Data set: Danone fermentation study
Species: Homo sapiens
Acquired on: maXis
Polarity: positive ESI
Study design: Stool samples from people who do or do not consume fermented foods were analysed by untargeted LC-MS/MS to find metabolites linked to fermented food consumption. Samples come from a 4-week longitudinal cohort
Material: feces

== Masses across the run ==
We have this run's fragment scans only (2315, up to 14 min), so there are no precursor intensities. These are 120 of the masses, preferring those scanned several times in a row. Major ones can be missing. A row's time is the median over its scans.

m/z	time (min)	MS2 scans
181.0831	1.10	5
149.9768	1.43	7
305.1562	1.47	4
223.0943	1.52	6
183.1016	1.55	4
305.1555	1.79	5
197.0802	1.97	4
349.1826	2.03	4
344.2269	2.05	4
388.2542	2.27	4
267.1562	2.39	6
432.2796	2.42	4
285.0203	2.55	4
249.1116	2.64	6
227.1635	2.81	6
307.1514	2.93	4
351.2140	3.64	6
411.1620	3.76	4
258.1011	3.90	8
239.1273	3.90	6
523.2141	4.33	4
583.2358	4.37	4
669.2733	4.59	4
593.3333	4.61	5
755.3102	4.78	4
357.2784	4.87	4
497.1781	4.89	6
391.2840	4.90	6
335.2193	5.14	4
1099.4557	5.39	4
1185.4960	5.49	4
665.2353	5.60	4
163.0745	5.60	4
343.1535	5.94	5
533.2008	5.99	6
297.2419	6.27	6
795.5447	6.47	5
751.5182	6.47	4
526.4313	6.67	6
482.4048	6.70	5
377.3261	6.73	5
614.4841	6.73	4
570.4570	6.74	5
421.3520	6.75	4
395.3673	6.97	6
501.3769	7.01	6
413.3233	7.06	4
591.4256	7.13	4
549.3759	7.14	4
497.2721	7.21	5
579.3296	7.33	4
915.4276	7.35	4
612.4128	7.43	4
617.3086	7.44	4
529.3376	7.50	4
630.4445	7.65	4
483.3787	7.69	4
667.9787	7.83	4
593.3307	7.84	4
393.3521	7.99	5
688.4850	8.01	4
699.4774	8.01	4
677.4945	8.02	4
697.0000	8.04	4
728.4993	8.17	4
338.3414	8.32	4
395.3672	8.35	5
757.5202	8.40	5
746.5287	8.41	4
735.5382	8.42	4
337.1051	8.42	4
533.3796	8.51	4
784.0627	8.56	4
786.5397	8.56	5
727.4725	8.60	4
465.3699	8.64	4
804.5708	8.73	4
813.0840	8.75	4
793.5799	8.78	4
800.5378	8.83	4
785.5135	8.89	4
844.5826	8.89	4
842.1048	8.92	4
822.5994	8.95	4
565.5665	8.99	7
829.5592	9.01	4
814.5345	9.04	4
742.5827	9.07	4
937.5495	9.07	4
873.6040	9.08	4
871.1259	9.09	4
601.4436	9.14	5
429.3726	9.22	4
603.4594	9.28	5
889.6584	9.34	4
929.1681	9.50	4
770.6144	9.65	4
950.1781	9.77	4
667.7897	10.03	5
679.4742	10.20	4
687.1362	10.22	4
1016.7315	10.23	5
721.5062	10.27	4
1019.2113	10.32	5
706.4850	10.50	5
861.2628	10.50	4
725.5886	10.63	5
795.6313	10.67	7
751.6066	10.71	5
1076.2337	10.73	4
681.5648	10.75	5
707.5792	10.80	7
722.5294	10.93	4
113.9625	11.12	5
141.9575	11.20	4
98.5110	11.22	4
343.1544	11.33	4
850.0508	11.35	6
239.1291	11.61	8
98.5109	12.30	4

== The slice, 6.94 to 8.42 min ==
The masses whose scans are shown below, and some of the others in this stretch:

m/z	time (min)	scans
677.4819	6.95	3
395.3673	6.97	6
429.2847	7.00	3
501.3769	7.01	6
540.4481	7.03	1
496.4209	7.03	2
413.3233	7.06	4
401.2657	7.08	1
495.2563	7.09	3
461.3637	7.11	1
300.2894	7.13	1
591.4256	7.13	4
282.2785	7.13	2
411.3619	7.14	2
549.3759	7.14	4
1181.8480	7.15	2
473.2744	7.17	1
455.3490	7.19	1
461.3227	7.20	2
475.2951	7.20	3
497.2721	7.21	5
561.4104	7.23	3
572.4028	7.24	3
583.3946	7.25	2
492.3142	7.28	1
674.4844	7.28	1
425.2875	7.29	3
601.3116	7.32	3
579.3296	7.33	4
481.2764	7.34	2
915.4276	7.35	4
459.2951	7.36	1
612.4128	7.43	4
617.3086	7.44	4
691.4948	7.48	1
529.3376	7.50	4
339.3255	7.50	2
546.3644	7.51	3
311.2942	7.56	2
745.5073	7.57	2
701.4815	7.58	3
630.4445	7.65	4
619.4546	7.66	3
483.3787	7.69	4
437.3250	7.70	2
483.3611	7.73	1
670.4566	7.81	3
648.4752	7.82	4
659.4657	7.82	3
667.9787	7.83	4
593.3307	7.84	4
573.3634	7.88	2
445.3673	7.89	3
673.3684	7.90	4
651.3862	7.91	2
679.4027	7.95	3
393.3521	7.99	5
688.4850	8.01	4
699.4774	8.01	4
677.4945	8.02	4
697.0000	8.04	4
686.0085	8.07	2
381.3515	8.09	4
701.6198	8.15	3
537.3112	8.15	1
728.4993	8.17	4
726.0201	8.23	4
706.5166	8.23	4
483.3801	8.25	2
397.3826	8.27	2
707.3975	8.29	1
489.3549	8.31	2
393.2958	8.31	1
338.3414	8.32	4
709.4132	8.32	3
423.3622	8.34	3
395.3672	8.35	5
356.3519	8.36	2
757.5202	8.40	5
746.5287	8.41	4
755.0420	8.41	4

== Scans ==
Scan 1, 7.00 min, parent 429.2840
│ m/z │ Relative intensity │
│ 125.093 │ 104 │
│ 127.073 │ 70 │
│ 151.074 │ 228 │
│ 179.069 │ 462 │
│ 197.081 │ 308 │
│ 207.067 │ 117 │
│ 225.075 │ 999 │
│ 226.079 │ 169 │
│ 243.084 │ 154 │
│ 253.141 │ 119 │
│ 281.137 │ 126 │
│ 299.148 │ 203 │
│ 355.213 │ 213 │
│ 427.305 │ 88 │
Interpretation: Likely formula C23H40O7 ([M+H]+, ion C23H41O7+). Estimated probability 0.86.
Peak assignments: 151.074 C9H11O2+ | 179.069 C10H11O3+ | 197.081 C10H13O4+ | 225.075 C11H13O5+ | 243.084 C11H15O6+ | 253.141 C14H21O4+ | 299.148 C15H23O6+

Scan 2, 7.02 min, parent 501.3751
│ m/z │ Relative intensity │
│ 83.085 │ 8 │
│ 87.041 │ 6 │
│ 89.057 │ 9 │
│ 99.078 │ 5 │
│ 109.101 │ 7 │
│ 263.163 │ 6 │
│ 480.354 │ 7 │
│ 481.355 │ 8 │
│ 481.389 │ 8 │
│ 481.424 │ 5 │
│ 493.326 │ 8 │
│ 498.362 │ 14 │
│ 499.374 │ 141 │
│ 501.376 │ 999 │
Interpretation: Best ion formula, uncertain: C26H54NaO7+. This ion alone may not settle the call.

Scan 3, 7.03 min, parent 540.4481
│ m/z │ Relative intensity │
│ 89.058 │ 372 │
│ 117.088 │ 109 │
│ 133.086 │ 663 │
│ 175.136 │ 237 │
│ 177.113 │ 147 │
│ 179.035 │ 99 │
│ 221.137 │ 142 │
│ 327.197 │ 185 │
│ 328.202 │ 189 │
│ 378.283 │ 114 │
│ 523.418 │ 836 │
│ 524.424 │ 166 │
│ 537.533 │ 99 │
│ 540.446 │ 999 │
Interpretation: Best ion formula, uncertain: C28H62NO8+. This scan alone may not settle the call.

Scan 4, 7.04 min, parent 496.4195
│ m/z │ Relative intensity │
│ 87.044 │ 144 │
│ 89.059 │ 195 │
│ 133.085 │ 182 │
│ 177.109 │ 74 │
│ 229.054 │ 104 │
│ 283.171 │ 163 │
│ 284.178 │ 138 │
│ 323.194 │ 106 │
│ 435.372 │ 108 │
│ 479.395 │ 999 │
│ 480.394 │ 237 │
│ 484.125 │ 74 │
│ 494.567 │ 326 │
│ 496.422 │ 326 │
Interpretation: Likely formula C26H54O7 ([M+NH4]+, ion C26H58NO7+). Estimated probability 0.75.
Peak assignments: 87.044 C4H7O2+ | 479.395 C26H55O7+ (loss of NH3) | 496.422 C26H58NO7+ (precursor)
Candidates for C26H54O7 [M+NH4]+, with the chance of each: 0.20 3,6,9,12,15,18-Hexaoxadotriacontan-1-ol, CCCCCCCCCCCCCCOCCOCCOCCOCCOCCOCCO | 0.80 other

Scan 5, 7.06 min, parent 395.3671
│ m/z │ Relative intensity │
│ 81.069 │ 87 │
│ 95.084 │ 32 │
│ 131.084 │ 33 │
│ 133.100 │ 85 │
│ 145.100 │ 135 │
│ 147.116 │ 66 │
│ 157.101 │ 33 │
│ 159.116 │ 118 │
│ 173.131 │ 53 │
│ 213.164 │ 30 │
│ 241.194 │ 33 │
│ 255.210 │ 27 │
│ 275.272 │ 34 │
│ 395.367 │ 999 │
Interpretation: Best ion formula, uncertain: C29H47+. Estimated probability 0.88. Likely class: Steroids and steroid derivatives.
Peak assignments: 81.069 C6H9+ | 133.100 C10H13+ | 145.100 C11H13+ | 147.116 C11H15+ | 157.101 C12H13+ | 159.116 C12H15+ | 173.131 C13H17+ | 213.164 C16H21+ | 241.194 C18H25+ | 255.210 C19H27+ | 275.272 C20H35+ | 395.367 C29H47+ (precursor)
Candidates, with the chance of each: 0.19 Ikshusterol, CCC(CCC(C)C1CCC2C3C(O)C=C4CC(O)CCC4(C)C3CCC12C)C(C)C as [M+H-2H2O]+ | 0.04 Stigmast-4-ene-3,6-diol, CCC(CCC(C)C1CCC2C3CC(O)C4=CC(O)CCC4(C)C3CCC12C)C(C)C as [M+H-2H2O]+ | 0.04 CCC(CCC(C)C1CCC2C3C=CC4=CC=CCC4(C)C3CCC12C)C(C)C as [M+H]+ | 0.73 other

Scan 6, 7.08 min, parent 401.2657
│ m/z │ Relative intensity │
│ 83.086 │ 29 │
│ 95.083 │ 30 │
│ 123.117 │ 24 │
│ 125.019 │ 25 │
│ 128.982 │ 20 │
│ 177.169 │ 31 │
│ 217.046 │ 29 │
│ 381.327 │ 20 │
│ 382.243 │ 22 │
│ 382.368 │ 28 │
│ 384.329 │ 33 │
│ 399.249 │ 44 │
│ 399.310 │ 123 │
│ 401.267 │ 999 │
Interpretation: Composition C23H38NaO4+; not identified further. This ion alone may not settle the call.

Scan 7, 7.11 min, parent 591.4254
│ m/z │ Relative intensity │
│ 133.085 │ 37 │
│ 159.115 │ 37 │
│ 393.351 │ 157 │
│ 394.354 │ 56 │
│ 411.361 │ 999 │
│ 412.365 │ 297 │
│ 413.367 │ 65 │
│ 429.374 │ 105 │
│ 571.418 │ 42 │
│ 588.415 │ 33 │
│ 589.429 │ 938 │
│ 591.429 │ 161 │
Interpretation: Likely formula C35H58O7 ([M+H]+, ion C35H59O7+).

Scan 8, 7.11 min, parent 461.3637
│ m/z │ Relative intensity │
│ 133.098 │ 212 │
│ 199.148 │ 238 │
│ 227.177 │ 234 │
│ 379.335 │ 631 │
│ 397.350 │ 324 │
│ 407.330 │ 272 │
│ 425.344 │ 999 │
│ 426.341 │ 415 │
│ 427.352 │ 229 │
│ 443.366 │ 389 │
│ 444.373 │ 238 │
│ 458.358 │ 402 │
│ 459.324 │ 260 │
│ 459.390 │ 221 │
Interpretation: Composition C29H49O4+; not identified further. This scan alone may not settle the call.

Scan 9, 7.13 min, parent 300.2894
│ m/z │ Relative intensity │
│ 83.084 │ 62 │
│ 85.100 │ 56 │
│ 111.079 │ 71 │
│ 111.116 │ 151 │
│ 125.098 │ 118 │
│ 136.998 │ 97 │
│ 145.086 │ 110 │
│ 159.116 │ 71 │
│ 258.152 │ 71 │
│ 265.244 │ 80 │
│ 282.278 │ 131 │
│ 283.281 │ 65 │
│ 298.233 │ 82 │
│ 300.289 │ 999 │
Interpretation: Composition C18H38NO2+; not identified further.

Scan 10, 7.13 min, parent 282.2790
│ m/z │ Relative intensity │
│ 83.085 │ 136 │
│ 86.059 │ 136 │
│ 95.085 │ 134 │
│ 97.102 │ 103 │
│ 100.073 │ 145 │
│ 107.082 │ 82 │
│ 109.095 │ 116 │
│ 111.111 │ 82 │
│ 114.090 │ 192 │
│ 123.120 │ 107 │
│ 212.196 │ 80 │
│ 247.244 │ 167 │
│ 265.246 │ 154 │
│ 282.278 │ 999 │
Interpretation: Likely formula C18H35NO ([M+H]+, ion C18H36NO+).

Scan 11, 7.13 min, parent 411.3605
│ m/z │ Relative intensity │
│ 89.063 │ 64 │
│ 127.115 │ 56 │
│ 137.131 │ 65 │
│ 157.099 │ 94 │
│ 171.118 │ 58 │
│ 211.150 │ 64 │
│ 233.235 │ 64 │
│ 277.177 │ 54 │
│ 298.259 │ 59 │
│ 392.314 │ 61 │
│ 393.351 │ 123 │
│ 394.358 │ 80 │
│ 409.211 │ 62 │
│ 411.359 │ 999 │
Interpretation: Best ion formula, uncertain: C29H47O+.

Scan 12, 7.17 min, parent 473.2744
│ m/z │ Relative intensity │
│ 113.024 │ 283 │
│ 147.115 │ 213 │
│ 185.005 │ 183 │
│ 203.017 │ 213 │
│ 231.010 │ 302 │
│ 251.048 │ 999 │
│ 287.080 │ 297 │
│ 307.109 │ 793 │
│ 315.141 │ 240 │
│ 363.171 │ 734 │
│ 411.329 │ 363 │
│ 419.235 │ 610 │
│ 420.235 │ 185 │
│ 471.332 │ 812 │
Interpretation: Best ion formula, uncertain: C24H41O9+. Much of the strong signal is not assigned to this ion.

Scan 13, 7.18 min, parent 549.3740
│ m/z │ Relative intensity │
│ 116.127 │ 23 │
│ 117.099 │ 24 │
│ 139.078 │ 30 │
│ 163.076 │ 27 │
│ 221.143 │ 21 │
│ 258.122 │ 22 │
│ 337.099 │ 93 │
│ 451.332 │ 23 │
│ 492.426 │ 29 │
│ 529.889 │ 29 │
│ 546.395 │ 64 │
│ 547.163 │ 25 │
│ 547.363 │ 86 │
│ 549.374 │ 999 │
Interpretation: Best ion formula, uncertain: C32H53O7+. This scan alone may not settle the call.

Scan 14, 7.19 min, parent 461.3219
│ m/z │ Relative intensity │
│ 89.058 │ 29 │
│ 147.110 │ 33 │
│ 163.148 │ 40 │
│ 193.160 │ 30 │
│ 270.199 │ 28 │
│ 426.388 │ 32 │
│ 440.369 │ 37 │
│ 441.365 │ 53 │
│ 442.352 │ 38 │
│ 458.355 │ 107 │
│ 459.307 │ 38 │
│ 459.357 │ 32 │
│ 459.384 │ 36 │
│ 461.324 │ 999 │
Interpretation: By mass alone: 163.148 C12H19+. No formula scored well. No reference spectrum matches.

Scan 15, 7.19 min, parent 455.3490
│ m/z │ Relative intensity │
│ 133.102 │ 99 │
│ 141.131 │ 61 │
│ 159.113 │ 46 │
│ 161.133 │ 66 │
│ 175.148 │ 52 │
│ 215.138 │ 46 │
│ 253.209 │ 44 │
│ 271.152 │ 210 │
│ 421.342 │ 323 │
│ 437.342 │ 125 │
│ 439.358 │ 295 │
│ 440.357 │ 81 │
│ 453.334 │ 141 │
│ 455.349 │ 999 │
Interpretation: Composition C30H47O3+; not identified further. This scan alone may not settle the call.

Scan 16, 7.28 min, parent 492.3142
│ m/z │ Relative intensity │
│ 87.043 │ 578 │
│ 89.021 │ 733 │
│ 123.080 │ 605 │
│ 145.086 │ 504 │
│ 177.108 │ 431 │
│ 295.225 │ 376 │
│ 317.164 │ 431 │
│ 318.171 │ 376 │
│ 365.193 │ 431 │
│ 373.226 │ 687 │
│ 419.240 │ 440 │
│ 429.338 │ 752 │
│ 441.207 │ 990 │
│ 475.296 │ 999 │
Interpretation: Best ion formula, uncertain: C28H46NO4S+. This ion alone may not settle the call. Much of the strong signal is not assigned to this ion.

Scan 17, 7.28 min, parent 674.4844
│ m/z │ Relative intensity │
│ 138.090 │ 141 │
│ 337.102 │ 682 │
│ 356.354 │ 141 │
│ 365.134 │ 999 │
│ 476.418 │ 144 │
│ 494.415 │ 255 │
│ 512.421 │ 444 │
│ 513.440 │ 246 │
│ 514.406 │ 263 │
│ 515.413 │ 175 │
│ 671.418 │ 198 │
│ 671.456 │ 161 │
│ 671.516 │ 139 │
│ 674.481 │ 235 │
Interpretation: Best ion formula, uncertain: C36H68NO10+. This scan alone may not settle the call.

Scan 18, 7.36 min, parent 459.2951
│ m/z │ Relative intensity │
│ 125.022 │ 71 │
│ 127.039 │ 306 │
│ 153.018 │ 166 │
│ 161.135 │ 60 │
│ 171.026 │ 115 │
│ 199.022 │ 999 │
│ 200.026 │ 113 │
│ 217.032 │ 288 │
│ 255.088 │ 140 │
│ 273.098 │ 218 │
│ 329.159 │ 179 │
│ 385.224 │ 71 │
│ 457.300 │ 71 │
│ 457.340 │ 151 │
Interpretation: Best ion formula, uncertain: C24H43O8+. This scan alone may not settle the call. Estimated probability 0.80.
Peak assignments: 125.022 C6H5O3+ | 127.039 C6H7O3+ | 153.018 C7H5O4+ | 199.022 C8H7O6+ | 329.159 C16H25O7+
Candidates for C24H42O8 [M+H]+, with the chance of each: 0.04 tetratert-butyl butane-1,1,4,4-tetracarboxylate, CC(C)(C)OC(=O)C(CCC(C(=O)OC(C)(C)C)C(=O)OC(C)(C)C)C(=O)OC(C)(C)C | 0.04 tetratert-butyl butane-1,2,3,4-tetracarboxylate, CC(C)(C)OC(=O)CC(C(=O)OC(C)(C)C)C(CC(=O)OC(C)(C)C)C(=O)OC(C)(C)C | 0.03 tetrabutyl butane-1,2,2,4-tetracarboxylate, CCCCOC(=O)CCC(CC(=O)OCCCC)(C(=O)OCCCC)C(=O)OCCCC | 0.89 other

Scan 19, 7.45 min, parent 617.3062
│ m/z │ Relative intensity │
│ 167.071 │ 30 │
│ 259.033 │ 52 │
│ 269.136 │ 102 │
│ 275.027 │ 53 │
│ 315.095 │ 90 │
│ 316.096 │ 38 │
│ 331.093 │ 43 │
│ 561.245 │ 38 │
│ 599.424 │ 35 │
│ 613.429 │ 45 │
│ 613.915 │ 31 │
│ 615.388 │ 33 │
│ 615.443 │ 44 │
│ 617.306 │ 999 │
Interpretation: Losses from the precursor: C4H8 to 561.245. No formula scored well. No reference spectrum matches.

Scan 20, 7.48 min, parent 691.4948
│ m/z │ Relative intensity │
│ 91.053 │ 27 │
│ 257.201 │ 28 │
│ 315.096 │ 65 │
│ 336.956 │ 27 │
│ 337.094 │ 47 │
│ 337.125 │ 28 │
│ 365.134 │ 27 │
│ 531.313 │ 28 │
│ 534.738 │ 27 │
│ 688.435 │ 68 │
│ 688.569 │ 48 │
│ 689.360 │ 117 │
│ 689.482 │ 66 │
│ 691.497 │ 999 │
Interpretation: No formula scored well. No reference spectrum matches.

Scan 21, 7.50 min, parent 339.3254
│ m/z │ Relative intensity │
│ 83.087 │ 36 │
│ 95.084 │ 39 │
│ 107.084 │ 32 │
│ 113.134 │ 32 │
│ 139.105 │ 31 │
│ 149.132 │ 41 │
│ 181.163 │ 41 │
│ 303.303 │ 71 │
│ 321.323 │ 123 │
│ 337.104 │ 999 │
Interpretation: Best ion formula, uncertain: C22H43O2+. Much of the strong signal is not assigned to this ion.

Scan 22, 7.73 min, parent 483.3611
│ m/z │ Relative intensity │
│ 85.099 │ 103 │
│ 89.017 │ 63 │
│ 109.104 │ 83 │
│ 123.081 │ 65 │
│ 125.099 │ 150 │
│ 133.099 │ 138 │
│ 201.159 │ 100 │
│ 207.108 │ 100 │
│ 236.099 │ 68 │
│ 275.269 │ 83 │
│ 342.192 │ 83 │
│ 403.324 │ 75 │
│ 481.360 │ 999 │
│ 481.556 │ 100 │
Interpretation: By mass alone: 123.081 C8H11O+. No formula scored well. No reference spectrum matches.

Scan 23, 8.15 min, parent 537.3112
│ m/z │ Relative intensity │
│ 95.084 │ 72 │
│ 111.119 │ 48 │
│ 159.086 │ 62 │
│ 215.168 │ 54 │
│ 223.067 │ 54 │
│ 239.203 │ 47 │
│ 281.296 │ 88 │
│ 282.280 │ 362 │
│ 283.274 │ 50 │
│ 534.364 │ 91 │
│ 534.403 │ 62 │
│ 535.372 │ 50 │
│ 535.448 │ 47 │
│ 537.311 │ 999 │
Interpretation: By mass alone: 95.084 C7H11+. No formula scored well. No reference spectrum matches.

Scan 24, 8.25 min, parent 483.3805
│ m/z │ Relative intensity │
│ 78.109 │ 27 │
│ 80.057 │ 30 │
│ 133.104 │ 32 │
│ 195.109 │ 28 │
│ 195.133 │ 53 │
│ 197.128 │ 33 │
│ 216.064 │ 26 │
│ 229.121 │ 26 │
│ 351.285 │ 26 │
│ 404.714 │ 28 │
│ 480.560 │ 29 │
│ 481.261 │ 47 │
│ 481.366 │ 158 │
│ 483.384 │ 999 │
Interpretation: Best ion formula, uncertain: C32H51O3+. This scan alone may not settle the call.

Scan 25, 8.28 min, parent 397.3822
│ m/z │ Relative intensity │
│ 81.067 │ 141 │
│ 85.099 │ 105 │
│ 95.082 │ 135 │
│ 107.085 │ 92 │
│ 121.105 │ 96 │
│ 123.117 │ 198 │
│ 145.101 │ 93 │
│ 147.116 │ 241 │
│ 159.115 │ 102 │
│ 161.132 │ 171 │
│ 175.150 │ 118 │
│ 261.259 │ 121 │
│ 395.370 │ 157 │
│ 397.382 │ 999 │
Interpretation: Composition C29H49+; not identified further.

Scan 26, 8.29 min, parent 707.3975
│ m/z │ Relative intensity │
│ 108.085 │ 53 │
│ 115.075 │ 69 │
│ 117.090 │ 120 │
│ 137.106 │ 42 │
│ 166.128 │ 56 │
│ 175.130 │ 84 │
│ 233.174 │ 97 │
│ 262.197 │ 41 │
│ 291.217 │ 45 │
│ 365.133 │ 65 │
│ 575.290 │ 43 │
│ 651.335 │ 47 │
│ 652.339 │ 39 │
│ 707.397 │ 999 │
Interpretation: Losses from the precursor: C4H8 to 651.335. No formula scored well. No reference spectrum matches.

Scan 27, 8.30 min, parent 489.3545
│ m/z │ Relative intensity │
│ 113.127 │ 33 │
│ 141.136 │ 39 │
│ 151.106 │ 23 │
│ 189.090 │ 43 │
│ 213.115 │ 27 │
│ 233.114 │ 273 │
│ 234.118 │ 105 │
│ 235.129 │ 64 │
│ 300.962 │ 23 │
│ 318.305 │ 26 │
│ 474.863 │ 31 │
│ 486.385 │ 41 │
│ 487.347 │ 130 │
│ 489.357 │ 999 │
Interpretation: Best ion formula, uncertain: C30H49O5+. This scan alone may not settle the call.

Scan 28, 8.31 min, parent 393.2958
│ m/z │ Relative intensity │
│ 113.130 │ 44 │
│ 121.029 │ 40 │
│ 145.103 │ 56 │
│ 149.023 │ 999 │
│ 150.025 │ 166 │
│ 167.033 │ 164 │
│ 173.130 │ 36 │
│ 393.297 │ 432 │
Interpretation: Best ion formula, uncertain: C22H42NaO4+. This ion alone may not settle the call.

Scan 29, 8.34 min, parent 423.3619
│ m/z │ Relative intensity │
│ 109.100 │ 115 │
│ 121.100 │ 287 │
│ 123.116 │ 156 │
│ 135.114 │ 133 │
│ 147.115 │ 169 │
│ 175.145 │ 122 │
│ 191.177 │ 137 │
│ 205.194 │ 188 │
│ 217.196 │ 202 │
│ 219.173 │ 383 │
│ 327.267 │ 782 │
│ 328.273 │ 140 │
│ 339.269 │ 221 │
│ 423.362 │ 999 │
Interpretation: Likely formula C30H46O ([M+H]+, ion C30H47O+). Estimated probability 0.83.
Peak assignments: 123.116 C9H15+ | 205.194 C15H25+ | 219.173 C15H23O+ | 327.267 C23H35O+ (loss of C7H12) | 328.273 C23H36O+• | 339.269 C24H35O+ (loss of C6H12) | 423.362 C30H47O+ (precursor)

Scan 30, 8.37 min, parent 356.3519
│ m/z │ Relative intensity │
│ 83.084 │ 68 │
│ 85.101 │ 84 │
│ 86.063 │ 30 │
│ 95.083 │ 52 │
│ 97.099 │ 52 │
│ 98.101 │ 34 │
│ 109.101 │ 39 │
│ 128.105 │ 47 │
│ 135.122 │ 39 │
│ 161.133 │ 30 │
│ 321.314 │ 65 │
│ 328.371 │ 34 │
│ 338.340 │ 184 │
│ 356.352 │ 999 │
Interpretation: Composition C22H46NO2+; not identified further.

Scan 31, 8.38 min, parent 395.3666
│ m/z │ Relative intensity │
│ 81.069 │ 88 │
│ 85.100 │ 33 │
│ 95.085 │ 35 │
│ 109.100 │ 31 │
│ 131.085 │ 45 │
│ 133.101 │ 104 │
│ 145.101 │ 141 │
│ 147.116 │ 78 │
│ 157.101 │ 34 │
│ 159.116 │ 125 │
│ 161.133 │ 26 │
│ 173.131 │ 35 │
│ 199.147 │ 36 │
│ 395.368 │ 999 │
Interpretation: Best ion formula, uncertain: C29H47+. Estimated probability 0.88. Likely class: Steroids and steroid derivatives.
Peak assignments: 81.069 C6H9+ | 85.100 C6H13+ | 95.085 C7H11+ | 109.100 C8H13+ | 131.085 C10H11+ | 133.101 C10H13+ | 145.101 C11H13+ | 147.116 C11H15+ | 157.101 C12H13+ | 159.116 C12H15+ | 161.133 C12H17+ | 173.131 C13H17+ | 199.147 C15H19+ | 395.368 C29H47+ (precursor)
Candidates, with the chance of each: 0.19 Ikshusterol, CCC(CCC(C)C1CCC2C3C(O)C=C4CC(O)CCC4(C)C3CCC12C)C(C)C as [M+H-2H2O]+ | 0.04 Stigmast-4-ene-3,6-diol, CCC(CCC(C)C1CCC2C3CC(O)C4=CC(O)CCC4(C)C3CCC12C)C(C)C as [M+H-2H2O]+ | 0.04 CCC(CCC(C)C1CCC2C3C=CC4=CC=CCC4(C)C3CCC12C)C(C)C as [M+H]+ | 0.73 other

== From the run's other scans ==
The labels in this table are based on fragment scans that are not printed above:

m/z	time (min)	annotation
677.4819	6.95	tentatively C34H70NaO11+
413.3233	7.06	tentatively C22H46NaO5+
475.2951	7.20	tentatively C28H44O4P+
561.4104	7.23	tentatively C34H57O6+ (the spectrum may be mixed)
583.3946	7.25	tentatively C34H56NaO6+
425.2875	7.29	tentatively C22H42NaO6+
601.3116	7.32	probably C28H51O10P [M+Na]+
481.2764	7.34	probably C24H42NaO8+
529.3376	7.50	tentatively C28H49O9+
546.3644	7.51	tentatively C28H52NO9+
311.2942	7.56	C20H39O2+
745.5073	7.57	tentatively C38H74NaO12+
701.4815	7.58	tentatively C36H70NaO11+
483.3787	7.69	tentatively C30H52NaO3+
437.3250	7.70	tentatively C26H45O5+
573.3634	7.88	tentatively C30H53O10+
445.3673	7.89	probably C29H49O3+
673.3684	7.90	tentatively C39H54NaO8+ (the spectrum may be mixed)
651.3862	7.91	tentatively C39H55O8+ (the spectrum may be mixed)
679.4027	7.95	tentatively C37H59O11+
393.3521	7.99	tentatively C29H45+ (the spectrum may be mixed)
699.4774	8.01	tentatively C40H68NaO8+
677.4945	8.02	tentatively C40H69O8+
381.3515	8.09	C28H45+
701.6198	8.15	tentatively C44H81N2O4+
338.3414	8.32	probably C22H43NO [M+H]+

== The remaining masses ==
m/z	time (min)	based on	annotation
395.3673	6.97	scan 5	tentatively C29H47+
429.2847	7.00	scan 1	probably C23H40O7 [M+H]+
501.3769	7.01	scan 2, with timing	probably [M+Na]+ of the molecule that gives 496.4209 (C26H54O7)
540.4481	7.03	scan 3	tentatively C28H62NO8+
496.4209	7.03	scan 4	probably C26H54O7 [M+NH4]+
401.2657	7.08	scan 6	probably C23H38NaO4+
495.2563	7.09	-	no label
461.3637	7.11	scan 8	probably C29H49O4+
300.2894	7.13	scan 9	probably C18H38NO2+
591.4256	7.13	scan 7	probably C35H58O7 [M+H]+
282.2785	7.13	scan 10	probably C18H35NO [M+H]+
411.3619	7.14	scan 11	tentatively C29H47O+
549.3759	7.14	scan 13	tentatively C32H53O7+
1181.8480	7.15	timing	probably [2M+H]+ of the molecule that gives 591.4256 (C35H58O7)
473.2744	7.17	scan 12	tentatively C24H41O9+ (the spectrum may be mixed)
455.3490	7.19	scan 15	probably C30H47O3+
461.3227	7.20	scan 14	no label
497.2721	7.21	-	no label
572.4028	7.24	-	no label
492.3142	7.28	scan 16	tentatively C28H46NO4S+ (the spectrum may be mixed)
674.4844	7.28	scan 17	tentatively C36H68NO10+
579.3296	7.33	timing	probably [M+H]+ of the molecule that gives 601.3116 (C28H51O10P)
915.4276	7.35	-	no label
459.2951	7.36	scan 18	tentatively C24H43O8+
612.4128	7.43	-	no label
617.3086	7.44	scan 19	no label
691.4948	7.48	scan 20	no label
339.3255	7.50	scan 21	tentatively C22H43O2+ (the spectrum may be mixed)
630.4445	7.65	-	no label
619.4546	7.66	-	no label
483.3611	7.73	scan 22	no label
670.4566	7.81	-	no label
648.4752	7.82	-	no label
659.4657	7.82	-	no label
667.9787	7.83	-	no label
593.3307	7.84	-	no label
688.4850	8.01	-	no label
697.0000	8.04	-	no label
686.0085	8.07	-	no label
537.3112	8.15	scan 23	no label
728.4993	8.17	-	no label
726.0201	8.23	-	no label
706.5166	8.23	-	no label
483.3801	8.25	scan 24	tentatively C32H51O3+
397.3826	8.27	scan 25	probably C29H49+
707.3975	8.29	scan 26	no label
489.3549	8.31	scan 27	tentatively C30H49O5+
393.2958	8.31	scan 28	tentatively C22H42NaO4+
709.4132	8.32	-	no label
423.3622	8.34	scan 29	probably C30H46O [M+H]+
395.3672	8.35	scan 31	tentatively C29H47+
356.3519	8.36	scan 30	probably C22H46NO2+
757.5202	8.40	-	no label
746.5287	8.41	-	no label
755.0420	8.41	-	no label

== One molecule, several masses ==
- At 7.03 min, 2 masses probably come from one molecule, C26H54O7: 496.4209 [M+NH4]+ and 501.3769 [M+Na]+.
- At 7.13 min, 2 masses probably come from one molecule, C35H58O7: 591.4256 [M+H]+ and 1181.8480 [2M+H]+.
- At 7.32 min, 2 masses probably come from one molecule, C28H51O10P: 601.3116 [M+Na]+ and 579.3296 [M+H]+.